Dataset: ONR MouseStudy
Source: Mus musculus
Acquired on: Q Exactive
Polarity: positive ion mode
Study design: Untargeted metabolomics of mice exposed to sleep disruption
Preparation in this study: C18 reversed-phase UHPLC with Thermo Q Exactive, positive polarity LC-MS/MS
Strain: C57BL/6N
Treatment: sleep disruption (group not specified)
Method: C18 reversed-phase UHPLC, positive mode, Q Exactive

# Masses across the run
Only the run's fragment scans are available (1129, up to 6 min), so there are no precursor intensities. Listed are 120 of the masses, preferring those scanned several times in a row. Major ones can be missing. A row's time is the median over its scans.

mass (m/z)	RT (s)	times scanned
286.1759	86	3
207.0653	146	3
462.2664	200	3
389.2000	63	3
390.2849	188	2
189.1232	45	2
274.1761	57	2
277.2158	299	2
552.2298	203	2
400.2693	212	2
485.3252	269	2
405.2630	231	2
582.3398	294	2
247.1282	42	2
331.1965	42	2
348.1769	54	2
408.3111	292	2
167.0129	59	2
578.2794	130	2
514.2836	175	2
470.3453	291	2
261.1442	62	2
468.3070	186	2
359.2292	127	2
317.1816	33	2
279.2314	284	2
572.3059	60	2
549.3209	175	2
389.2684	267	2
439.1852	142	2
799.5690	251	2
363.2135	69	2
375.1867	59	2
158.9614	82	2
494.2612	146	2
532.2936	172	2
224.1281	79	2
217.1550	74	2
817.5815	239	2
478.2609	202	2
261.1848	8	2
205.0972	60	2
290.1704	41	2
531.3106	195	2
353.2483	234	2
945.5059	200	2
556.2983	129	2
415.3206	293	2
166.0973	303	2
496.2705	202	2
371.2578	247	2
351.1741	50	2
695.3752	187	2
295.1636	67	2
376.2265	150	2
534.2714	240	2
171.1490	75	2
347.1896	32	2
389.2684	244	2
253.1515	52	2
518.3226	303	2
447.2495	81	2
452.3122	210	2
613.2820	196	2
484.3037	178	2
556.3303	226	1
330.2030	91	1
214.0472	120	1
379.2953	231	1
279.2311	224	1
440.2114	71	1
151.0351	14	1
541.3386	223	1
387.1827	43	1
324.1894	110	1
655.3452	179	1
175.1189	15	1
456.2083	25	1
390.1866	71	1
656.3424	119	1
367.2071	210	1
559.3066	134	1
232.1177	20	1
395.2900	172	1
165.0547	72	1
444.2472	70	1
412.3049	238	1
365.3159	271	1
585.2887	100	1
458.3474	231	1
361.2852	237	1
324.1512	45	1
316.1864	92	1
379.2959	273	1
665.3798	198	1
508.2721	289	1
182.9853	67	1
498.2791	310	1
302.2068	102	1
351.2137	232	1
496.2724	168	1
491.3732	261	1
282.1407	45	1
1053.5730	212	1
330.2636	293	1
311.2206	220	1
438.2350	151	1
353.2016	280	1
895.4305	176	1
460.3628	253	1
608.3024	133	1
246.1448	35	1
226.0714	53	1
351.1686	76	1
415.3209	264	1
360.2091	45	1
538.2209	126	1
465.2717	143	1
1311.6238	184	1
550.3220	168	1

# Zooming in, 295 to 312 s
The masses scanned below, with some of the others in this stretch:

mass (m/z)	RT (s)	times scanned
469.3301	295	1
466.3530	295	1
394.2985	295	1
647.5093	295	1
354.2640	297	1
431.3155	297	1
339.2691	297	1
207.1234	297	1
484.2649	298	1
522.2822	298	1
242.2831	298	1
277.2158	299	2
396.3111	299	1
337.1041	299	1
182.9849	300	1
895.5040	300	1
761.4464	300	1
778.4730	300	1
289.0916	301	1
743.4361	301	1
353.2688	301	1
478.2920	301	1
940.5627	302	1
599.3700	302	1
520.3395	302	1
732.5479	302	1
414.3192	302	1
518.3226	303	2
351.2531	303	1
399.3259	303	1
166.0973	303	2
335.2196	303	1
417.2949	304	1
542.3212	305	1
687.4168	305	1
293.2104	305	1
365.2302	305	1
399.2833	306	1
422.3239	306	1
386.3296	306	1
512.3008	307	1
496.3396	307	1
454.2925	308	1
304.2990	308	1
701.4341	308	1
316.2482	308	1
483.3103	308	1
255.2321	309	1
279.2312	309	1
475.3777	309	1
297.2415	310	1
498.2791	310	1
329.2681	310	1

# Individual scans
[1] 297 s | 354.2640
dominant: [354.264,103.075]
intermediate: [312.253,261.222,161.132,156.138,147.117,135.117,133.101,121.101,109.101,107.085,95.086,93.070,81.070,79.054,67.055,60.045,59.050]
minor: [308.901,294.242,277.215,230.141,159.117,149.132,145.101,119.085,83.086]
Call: Best ion formula, uncertain: C20H36NO4+. Confidence 0.80.
Peak formulas, by exact mass:
  354.264 = C20H36NO4+ precursor
  312.253 = C18H34NO3+ loss of C2H2O
  294.242 = C18H32NO2+ loss of C2H4O2
  277.215 = C18H29O2+ loss of C2H7NO2
  261.222 = C18H29O+ loss of C2H7NO3
  161.132 = C12H17+ loss of C8H19NO4
  159.117 = C12H15+
  156.138 = C9H18NO+ loss of C11H18O3
  149.132 = C11H17+
  147.117 = C11H15+
  145.101 = C11H13+
  135.117 = C10H15+
  133.101 = C10H13+
  121.101 = C9H13+
  119.085 = C9H11+
  109.101 = C8H13+
  107.085 = C8H11+
  103.075 = C5H11O2+
  95.086 = C7H11+
  93.070 = C7H9+
  83.086 = C6H11+
  81.070 = C6H9+
  79.054 = C6H7+
  67.055 = C5H7+
  59.050 = C3H7O+

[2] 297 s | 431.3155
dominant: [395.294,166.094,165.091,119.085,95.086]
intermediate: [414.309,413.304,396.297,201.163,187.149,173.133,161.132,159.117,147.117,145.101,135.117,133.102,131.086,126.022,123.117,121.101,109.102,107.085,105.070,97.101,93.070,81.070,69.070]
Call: Composition C27H43O4+; not identified further. Confidence 0.97.
Peak formulas, by exact mass:
  413.304 = C27H41O3+ loss of H2O
  395.294 = C27H39O2+ loss of 2 H2O
  201.163 = C15H21+
  187.149 = C14H19+
  173.133 = C13H17+
  165.091 = C10H13O2+
  161.132 = C12H17+
  159.117 = C12H15+
  147.117 = C11H15+
  145.101 = C11H13+
  135.117 = C10H15+
  133.102 = C10H13+
  131.086 = C10H11+
  123.117 = C9H15+
  121.101 = C9H13+
  119.085 = C9H11+
  109.102 = C8H13+
  107.085 = C8H11+
  105.070 = C8H9+
  97.101 = C7H13+
  95.086 = C7H11+
  93.070 = C7H9+
  81.070 = C6H9+
  69.070 = C5H9+

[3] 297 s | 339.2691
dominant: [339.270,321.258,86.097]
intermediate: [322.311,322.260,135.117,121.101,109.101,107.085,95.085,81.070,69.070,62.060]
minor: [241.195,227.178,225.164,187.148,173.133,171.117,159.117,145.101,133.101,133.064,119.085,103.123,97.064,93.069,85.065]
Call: Precursor loses H2O to 321.258. By mass alone: 173.133 C13H17+, 171.117 C13H15+, 159.117 C12H15+, 145.101 C11H13+, 135.117 C10H15+, 133.101 C10H13+, 121.101 C9H13+, 119.085 C9H11+, 109.101 C8H13+, 107.085 C8H11+, 103.123 C5H15N2+, 95.085 C7H11+, 93.069 C7H9+, 86.097 C5H12N+, 85.065 C5H9O+, 81.070 C6H9+, 69.070 C5H9+, 62.060 C2H8NO+. No confident formula. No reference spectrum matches.

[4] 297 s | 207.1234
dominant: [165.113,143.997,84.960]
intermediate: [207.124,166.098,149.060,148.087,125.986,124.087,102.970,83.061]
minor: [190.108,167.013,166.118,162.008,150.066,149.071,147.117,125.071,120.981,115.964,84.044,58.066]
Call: Composition C10H15N4O+; not identified further. This scan alone may not settle the call. Much of the strong signal is not assigned to this ion.

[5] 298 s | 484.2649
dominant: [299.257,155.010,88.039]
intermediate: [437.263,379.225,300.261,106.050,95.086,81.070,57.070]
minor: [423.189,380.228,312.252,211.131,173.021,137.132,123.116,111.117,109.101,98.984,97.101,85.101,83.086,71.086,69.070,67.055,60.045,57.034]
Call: A weak lead: LPS 15:0, C21H42NO9P, [M+H]+. Confidence 0.66.
Peak formulas, by exact mass:
  379.225 = C18H36O6P+ loss of C3H7NO3
  312.252 = C18H34NO3+ loss of C3H9O6P
  299.257 = C18H35O3+ loss of C3H8NO6P
  173.021 = C3H10O6P+
  155.010 = C3H8O5P+
  123.116 = C9H15+
  111.117 = C8H15+
  109.101 = C8H13+
  106.050 = C3H8NO3+
  98.984 = H4O4P+
  97.101 = C7H13+
  95.086 = C7H11+
  88.039 = C3H6NO2+
  85.101 = C6H13+
  83.086 = C6H11+
  81.070 = C6H9+
  71.086 = C5H11+
  69.070 = C5H9+
  60.045 = C2H6NO+
  57.070 = C4H9+

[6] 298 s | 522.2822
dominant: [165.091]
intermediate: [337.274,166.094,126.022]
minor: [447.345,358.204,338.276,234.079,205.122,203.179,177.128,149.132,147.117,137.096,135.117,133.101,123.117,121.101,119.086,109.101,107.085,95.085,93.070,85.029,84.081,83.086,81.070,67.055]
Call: Best ion formula, uncertain: C22H46NNaO9P+. Another ion of the same compound would help confirm this. Confidence 0.53.
Peak formulas, by exact mass:
  337.274 = C21H37O3+
  205.122 = C13H17O2+
  165.091 = C10H13O2+
  147.117 = C11H15+
  119.086 = C9H11+
  109.101 = C8H13+
  107.085 = C8H11+
  95.085 = C7H11+
  85.029 = C4H5O2+
  81.070 = C6H9+

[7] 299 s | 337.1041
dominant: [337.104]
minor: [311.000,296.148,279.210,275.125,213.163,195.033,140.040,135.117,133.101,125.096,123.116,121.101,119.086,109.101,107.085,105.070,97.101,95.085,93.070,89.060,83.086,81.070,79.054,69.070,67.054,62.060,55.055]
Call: Likely formula C18H18O5 ([M+Na]+, ion C18H18NaO5+). Confidence 0.74.
Peak formulas, by exact mass:
  337.104 = C18H18NaO5+ precursor
  135.117 = C10H15+
  133.101 = C10H13+
  125.096 = C8H13O+
  121.101 = C9H13+
  119.086 = C9H11+
  109.101 = C8H13+
  107.085 = C8H11+
  105.070 = C8H9+
  97.101 = C7H13+
  95.085 = C7H11+
  93.070 = C7H9+
  83.086 = C6H11+
  81.070 = C6H9+
  79.054 = C6H7+
  69.070 = C5H9+
  67.054 = C5H7+
  55.055 = C4H7+

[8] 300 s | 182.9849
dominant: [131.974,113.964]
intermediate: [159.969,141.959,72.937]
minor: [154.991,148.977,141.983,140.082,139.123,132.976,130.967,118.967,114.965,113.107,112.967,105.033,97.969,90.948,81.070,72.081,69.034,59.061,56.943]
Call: Reads as inorganic or metal-containing ion. Confidence 0.80.

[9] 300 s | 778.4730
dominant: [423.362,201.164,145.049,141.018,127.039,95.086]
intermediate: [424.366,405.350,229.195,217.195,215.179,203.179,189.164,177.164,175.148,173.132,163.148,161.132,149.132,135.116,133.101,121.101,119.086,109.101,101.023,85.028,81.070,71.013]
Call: Best ion formula, uncertain: C42H68NO12+. Confidence 0.67.
Peak formulas, by exact mass:
  423.362 = C30H47O+
  405.350 = C30H45+
  229.195 = C17H25+
  217.195 = C16H25+
  215.179 = C16H23+
  203.179 = C15H23+
  201.164 = C15H21+
  189.164 = C14H21+
  177.164 = C13H21+
  175.148 = C13H19+
  173.132 = C13H17+
  163.148 = C12H19+
  161.132 = C12H17+
  149.132 = C11H17+
  145.049 = C6H9O4+
  141.018 = C6H5O4+
  135.116 = C10H15+
  133.101 = C10H13+
  127.039 = C6H7O3+
  121.101 = C9H13+
  119.086 = C9H11+
  109.101 = C8H13+
  101.023 = C4H5O3+
  95.086 = C7H11+
  85.028 = C4H5O2+
  81.070 = C6H9+
  71.013 = C3H3O2+

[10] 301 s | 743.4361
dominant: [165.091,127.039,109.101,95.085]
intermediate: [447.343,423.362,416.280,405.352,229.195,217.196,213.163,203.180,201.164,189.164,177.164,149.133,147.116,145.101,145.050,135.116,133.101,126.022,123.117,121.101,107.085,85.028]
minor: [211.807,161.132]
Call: Candidate ion formulas, none certain: C42H63O11+, score 0.64. The first would be C42H62O11 as [M+H]+. If C42H63O11+: fragment formulas: 423.362 C30H47O+, 405.352 C30H45+, 229.195 C17H25+, 217.196 C16H25+, 213.163 C16H21+, 203.180 C15H23+, 201.164 C15H21+, 189.164 C14H21+, 177.164 C13H21+, 165.091 C10H13O2+, 161.132 C12H17+, 149.133 C11H17+, 147.116 C11H15+, 145.101 C11H13+, 145.050 C6H9O4+, 135.116 C10H15+, 133.101 C10H13+, 127.039 C6H7O3+, 123.117 C9H15+, 121.101 C9H13+, 109.101 C8H13+, 107.085 C8H11+, 95.085 C7H11+, 85.028 C4H5O2+. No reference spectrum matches.

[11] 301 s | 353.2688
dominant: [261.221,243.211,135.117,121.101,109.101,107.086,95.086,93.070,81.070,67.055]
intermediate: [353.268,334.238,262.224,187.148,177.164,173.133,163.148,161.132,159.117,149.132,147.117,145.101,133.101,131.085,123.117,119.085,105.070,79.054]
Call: A weak lead: MG 18:3, C21H36O4, [M+H]+. Confidence 0.57.
Peak formulas, by exact mass:
  353.268 = C21H37O4+ precursor
  261.221 = C18H29O+ loss of C3H8O3
  243.211 = C18H27+
  187.148 = C14H19+
  177.164 = C13H21+ loss of C8H16O4
  173.133 = C13H17+
  163.148 = C12H19+ loss of C9H18O4
  161.132 = C12H17+ loss of C9H20O4
  159.117 = C12H15+
  149.132 = C11H17+
  147.117 = C11H15+
  145.101 = C11H13+
  135.117 = C10H15+
  133.101 = C10H13+
  131.085 = C10H11+
  123.117 = C9H15+
  121.101 = C9H13+
  119.085 = C9H11+
  109.101 = C8H13+
  107.086 = C8H11+
  105.070 = C8H9+
  95.086 = C7H11+
  93.070 = C7H9+
  81.070 = C6H9+
  79.054 = C6H7+
  67.055 = C5H7+

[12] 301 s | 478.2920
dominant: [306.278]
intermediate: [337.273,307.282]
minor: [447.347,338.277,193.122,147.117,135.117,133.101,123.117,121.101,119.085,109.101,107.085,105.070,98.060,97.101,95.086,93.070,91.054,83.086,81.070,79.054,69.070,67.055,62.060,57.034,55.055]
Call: [M+H]+ of C23H44NO7P; a weak lead is GP-NAE 18:2, CCCCCC=CCC=CCCCCCCCC(=O)NCCOP(=O)(O)OCC(O)CO or something close to it. Confidence 0.57. Likely class: Glycerophospholipids.
Peak formulas, by exact mass:
  337.273 = C21H37O3+ loss of C2H8NO4P
  306.278 = C20H36NO+ loss of C3H9O6P
  95.086 = C7H11+
  81.070 = C6H9+
  69.070 = C5H9+
  67.055 = C5H7+
  62.060 = C2H8NO+

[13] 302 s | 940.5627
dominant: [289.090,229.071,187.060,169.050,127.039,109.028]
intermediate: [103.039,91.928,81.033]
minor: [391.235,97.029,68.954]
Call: Likely formula C49H78O16 ([M+NH4]+, ion C49H82NO16+). Confidence 0.77.
Peak formulas, by exact mass:
  289.090 = C12H17O8+
  229.071 = C10H13O6+
  187.060 = C8H11O5+
  169.050 = C8H9O4+
  127.039 = C6H7O3+
  109.028 = C6H5O2+
  103.039 = C4H7O3+
  97.029 = C5H5O2+
  81.033 = C5H5O+

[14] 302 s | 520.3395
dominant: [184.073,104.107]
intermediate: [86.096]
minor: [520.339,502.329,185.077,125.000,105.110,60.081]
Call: lysophosphatidylcholine; LPC 18:2; C26H50NO7P; [M+H]+. The chain is known only by its carbons and double bonds.
Peak formulas, by exact mass:
  520.339 = C26H51NO7P+ precursor
  184.073 = C5H15NO4P+
  125.000 = C2H6O4P+
  104.107 = C5H14NO+
  86.096 = C5H12N+

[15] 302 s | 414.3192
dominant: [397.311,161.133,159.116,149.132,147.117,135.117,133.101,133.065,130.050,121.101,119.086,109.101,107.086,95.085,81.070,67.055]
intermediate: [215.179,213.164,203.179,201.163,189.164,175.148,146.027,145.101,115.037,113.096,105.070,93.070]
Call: Best ion formula, uncertain: C23H44NO5+. This scan alone may not settle the call. Confidence 0.79.
Peak formulas, by exact mass:
  215.179 = C16H23+
  213.164 = C16H21+
  203.179 = C15H23+
  201.163 = C15H21+
  189.164 = C14H21+
  175.148 = C13H19+
  161.133 = C12H17+
  159.116 = C12H15+
  149.132 = C11H17+
  147.117 = C11H15+
  145.101 = C11H13+
  135.117 = C10H15+
  133.101 = C10H13+
  133.065 = C9H9O+
  130.050 = C5H8NO3+
  121.101 = C9H13+
  119.086 = C9H11+
  113.096 = C7H13O+
  109.101 = C8H13+
  107.086 = C8H11+
  105.070 = C8H9+
  95.085 = C7H11+
  93.070 = C7H9+
  81.070 = C6H9+
  67.055 = C5H7+

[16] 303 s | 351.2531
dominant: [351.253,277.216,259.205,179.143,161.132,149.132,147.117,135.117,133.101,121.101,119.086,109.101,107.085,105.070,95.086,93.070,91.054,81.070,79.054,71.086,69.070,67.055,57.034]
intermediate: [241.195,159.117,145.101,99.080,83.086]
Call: A weak lead: MG 18:4, C21H34O4, [M+H]+. Confidence 0.68.
Peak formulas, by exact mass:
  351.253 = C21H35O4+ precursor
  277.216 = C18H29O2+ loss of C3H6O2
  259.205 = C18H27O+ loss of C3H8O3
  241.195 = C18H25+
  179.143 = C12H19O+ loss of C9H16O3
  161.132 = C12H17+ loss of C9H18O4
  159.117 = C12H15+ loss of C9H20O4
  149.132 = C11H17+
  147.117 = C11H15+
  145.101 = C11H13+
  135.117 = C10H15+
  133.101 = C10H13+
  121.101 = C9H13+
  119.086 = C9H11+
  109.101 = C8H13+
  107.085 = C8H11+
  105.070 = C8H9+
  99.080 = C6H11O+
  95.086 = C7H11+
  93.070 = C7H9+
  91.054 = C7H7+
  83.086 = C6H11+
  81.070 = C6H9+
  79.054 = C6H7+
  71.086 = C5H11+
  69.070 = C5H9+
  67.055 = C5H7+
  57.034 = C3H5O+

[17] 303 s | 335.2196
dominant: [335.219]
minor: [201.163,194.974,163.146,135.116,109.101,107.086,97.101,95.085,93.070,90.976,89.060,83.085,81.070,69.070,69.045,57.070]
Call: By mass alone: 109.101 C8H13+, 107.086 C8H11+, 97.101 C7H13+, 95.085 C7H11+, 93.070 C7H9+, 89.060 C4H9O2+, 83.085 C6H11+, 81.070 C6H9+, 69.070 C5H9+, 69.045 C3H5N2+, 57.070 C4H9+. Candidate ion formulas, none certain: C20H31O4+, score 0.23; C18H32NaO4+, score 0.08. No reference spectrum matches.

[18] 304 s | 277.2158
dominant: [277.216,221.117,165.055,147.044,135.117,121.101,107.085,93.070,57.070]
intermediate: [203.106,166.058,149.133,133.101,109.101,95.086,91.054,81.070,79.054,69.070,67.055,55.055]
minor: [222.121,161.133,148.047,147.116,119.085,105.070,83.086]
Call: Composition C18H29O2+; not identified further. Confidence 0.99.
Peak formulas, by exact mass:
  277.216 = C18H29O2+ precursor
  161.133 = C12H17+ loss of C6H12O2
  149.133 = C11H17+ loss of C7H12O2
  147.116 = C11H15+ loss of C7H14O2
  135.117 = C10H15+ loss of C8H14O2
  133.101 = C10H13+ loss of C8H16O2
  121.101 = C9H13+ loss of C9H16O2
  119.085 = C9H11+ loss of C9H18O2
  109.101 = C8H13+ loss of C10H16O2
  107.085 = C8H11+ loss of C10H18O2
  105.070 = C8H9+ loss of C10H20O2
  95.086 = C7H11+ loss of C11H18O2
  93.070 = C7H9+ loss of C11H20O2
  91.054 = C7H7+ loss of C11H22O2
  83.086 = C6H11+ loss of C12H18O2
  81.070 = C6H9+ loss of C12H20O2
  79.054 = C6H7+ loss of C12H22O2
  69.070 = C5H9+
  67.055 = C5H7+
  57.070 = C4H9+
  55.055 = C4H7+

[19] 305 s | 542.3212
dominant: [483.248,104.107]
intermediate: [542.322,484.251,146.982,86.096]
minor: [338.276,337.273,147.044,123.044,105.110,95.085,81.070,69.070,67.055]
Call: Comes out with scan 14, and together they fit one molecule, C26H50NO7P, as [M+H]+ there and [M+Na]+ here. The ion is then C26H50NNaO7P+.
Peak formulas, by exact mass:
  542.322 = C26H50NNaO7P+ precursor
  483.248 = C23H41NaO7P+ loss of C3H9N
  146.982 = C2H5NaO4P+
  104.107 = C5H14NO+
  86.096 = C5H12N+

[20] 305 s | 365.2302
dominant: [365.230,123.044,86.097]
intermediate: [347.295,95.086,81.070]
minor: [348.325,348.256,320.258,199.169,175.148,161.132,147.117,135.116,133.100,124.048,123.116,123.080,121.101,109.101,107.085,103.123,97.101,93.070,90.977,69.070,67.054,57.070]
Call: By mass alone: 135.116 C10H15+, 123.116 C9H15+, 121.101 C9H13+, 109.101 C8H13+, 103.123 C5H15N2+, 97.101 C7H13+, 95.086 C7H11+, 86.097 C5H12N+, 81.070 C6H9+, 69.070 C5H9+, 67.054 C5H7+, 57.070 C4H9+. No confident formula. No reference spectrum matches.

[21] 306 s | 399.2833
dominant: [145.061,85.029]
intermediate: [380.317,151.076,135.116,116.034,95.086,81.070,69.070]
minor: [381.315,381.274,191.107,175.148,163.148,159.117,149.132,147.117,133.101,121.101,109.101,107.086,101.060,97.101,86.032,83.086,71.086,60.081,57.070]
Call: Best ion formula, uncertain: C21H39N2O5+. Another ion of the same compound would help confirm this. Confidence 0.55.
Peak formulas, by exact mass:
  381.274 = C21H37N2O4+ loss of H2O
  191.107 = C12H15O2+
  163.148 = C12H19+
  151.076 = C9H11O2+
  149.132 = C11H17+
  147.117 = C11H15+
  145.061 = C5H9N2O3+
  135.116 = C10H15+
  121.101 = C9H13+
  116.034 = C4H6NO3+
  109.101 = C8H13+
  107.086 = C8H11+
  101.060 = C5H9O2+
  97.101 = C7H13+
  95.086 = C7H11+
  85.029 = C4H5O2+
  81.070 = C6H9+
  71.086 = C5H11+
  69.070 = C5H9+
  60.081 = C3H10N+
  57.070 = C4H9+

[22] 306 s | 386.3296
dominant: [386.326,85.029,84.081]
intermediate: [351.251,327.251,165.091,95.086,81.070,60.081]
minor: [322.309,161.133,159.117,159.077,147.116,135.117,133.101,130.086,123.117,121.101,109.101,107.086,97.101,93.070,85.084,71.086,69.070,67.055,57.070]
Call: By mass alone: 147.116 C11H15+, 135.117 C10H15+, 133.101 C10H13+, 130.086 C6H12NO2+, 121.101 C9H13+, 109.101 C8H13+, 95.086 C7H11+, 85.029 C4H5O2+, 84.081 C5H10N+, 81.070 C6H9+, 67.055 C5H7+, 60.081 C3H10N+, 57.070 C4H9+. No confident formula. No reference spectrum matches.

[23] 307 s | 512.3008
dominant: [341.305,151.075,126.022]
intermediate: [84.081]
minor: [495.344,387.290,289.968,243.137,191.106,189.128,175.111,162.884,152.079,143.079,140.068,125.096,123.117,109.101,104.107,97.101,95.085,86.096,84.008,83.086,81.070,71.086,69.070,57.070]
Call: Likely formula C27H45NO6S ([M+H]+, ion C27H46NO6S+). Confidence 0.78.
Peak formulas, by exact mass:
  387.290 = C25H39O3+ loss of C2H7NO3S
  341.305 = C21H41O3+ loss of C6H5NO3S
  191.106 = C12H15O2+
  175.111 = C12H15O+
  151.075 = C9H11O2+
  126.022 = C2H8NO3S+
  125.096 = C8H13O+
  109.101 = C8H13+
  104.107 = C5H14NO+
  95.085 = C7H11+
  86.096 = C5H12N+
  84.081 = C5H10N+
  83.086 = C6H11+
  81.070 = C6H9+
  71.086 = C5H11+
  69.070 = C5H9+
  57.070 = C4H9+
Structure candidates for C27H45NO6S [M+H]+, most likely first:
  Cc1c(O)cc2c(c1C)OC(C)(CCCC(C)CCCC(C)CCC(=O)NCCS(=O)(=O)O)CC2 (in silico): 0.17
  something else: 0.83

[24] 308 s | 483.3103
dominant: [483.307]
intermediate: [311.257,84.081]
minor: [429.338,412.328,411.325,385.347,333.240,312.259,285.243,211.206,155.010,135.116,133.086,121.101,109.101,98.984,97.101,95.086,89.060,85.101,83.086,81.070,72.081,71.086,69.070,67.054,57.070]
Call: By mass alone: 135.116 C10H15+, 121.101 C9H13+, 109.101 C8H13+, 97.101 C7H13+, 95.086 C7H11+, 89.060 C4H9O2+, 85.101 C6H13+, 84.081 C5H10N+, 83.086 C6H11+, 81.070 C6H9+, 72.081 C4H10N+, 71.086 C5H11+, 69.070 C5H9+, 67.054 C5H7+, 57.070 C4H9+. No confident formula. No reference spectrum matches.

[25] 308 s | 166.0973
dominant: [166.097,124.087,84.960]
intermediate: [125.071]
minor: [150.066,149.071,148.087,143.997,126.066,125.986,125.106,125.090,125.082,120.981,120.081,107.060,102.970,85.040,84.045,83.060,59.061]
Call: Likely formula C8H11N3O ([M+H]+, ion C8H12N3O+). Confidence 0.87.
Peak formulas, by exact mass:
  166.097 = C8H12N3O+ precursor
  148.087 = C8H10N3+ loss of H2O
  125.071 = C6H9N2O+ loss of C2H3N
  124.087 = C6H10N3+ loss of C2H2O
  83.060 = C4H7N2+ loss of C4H5NO
Structure candidates for C8H11N3O [M+H]+, most likely first:
  N-(2,4-diaminophenyl)acetamide, CC(=O)Nc1ccc(N)cc1N: 0.08
  CC(=O)Nc1cnc(C)nc1C (in silico): 0.05
  N-(2,5-dimethylpyrimidin-4-yl)acetamide, CC(=O)Nc1nc(C)ncc1C (in silico): 0.03
  something else: 0.84

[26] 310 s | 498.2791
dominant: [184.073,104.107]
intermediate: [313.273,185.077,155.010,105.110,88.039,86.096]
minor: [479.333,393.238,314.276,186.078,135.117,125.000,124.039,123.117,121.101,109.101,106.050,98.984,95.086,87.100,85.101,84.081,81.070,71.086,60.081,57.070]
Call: A weak lead: LPS 16:0, C22H44NO9P, [M+H]+. This scan alone may not settle the call. Confidence 0.56.
Peak formulas, by exact mass:
  313.273 = C19H37O3+ loss of C3H8NO6P
  184.073 = C5H15NO4P+
  155.010 = C3H8O5P+
  125.000 = C2H6O4P+
  109.101 = C8H13+
  106.050 = C3H8NO3+
  104.107 = C5H14NO+
  95.086 = C7H11+
  88.039 = C3H6NO2+
  86.096 = C5H12N+
  81.070 = C6H9+
  60.081 = C3H10N+
  57.070 = C4H9+

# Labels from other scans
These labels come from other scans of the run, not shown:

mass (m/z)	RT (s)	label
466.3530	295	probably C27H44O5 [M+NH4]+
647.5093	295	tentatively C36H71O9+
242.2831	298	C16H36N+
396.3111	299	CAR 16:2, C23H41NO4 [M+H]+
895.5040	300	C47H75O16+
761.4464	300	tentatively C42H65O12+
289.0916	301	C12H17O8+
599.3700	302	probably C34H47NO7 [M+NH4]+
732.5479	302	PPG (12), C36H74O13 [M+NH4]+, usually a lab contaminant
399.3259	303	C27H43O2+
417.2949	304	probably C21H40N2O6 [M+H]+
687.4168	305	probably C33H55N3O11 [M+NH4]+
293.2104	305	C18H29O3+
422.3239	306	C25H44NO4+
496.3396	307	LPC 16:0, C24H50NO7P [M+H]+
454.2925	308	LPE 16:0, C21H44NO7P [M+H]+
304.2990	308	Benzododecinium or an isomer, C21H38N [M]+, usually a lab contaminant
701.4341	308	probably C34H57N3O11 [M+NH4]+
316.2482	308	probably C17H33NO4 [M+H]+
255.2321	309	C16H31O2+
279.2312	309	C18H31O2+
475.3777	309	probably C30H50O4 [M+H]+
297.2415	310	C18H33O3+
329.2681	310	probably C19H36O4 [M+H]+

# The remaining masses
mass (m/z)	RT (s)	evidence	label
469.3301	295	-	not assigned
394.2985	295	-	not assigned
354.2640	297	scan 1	tentatively C20H36NO4+
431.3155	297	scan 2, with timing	probably [M+H-H2O]+ of the molecule that gives 466.3530 (C27H44O5)
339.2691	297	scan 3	not assigned
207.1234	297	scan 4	probably C10H15N4O+ (the spectrum may be mixed)
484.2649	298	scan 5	tentatively LPS 15:0, C21H42NO9P [M+H]+
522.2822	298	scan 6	tentatively C22H46NNaO9P+
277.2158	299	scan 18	C18H29O2+
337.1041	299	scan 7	probably C18H18O5 [M+Na]+
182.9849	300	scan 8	probably an inorganic or metal-containing ion
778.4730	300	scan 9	tentatively C42H68NO12+
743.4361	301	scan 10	not assigned
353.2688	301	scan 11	tentatively MG 18:3, C21H36O4 [M+H]+
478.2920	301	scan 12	tentatively GP-NAE 18:2 or an isomer, C23H44NO7P [M+H]+
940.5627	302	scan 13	probably C49H78O16 [M+NH4]+
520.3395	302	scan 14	LPC 18:2, C26H50NO7P [M+H]+
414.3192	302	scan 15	tentatively C23H44NO5+
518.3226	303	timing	probably [M+Na]+ of the molecule that gives 496.3396 (LPC 16:0)
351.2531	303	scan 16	tentatively MG 18:4, C21H34O4 [M+H]+
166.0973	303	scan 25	probably C8H11N3O [M+H]+
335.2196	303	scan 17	not assigned
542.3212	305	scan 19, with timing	probably [M+Na]+ of the molecule that gives 520.3395 (LPC 18:2)
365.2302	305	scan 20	not assigned
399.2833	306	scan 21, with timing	probably [M+H-H2O]+ of the molecule that gives 417.2949 (C21H40N2O6)
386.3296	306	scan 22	not assigned
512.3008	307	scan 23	probably C27H45NO6S [M+H]+
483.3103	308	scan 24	not assigned
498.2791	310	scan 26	tentatively LPS 16:0, C22H44NO9P [M+H]+

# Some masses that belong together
- At 295 s, 2 masses probably come from one molecule, C27H44O5: 466.3530 [M+NH4]+ and 431.3155 [M+H-H2O]+.
- At 302 s, 2 masses probably come from one molecule, LPC 18:2 (C26H50NO7P): 520.3395 [M+H]+ and 542.3212 [M+Na]+.
- At 304 s, 2 masses probably come from one molecule, C21H40N2O6: 417.2949 [M+H]+ and 399.2833 [M+H-H2O]+.
- At 307 s, 2 masses probably come from one molecule, LPC 16:0 (C24H50NO7P): 496.3396 [M+H]+ and 518.3226 [M+Na]+.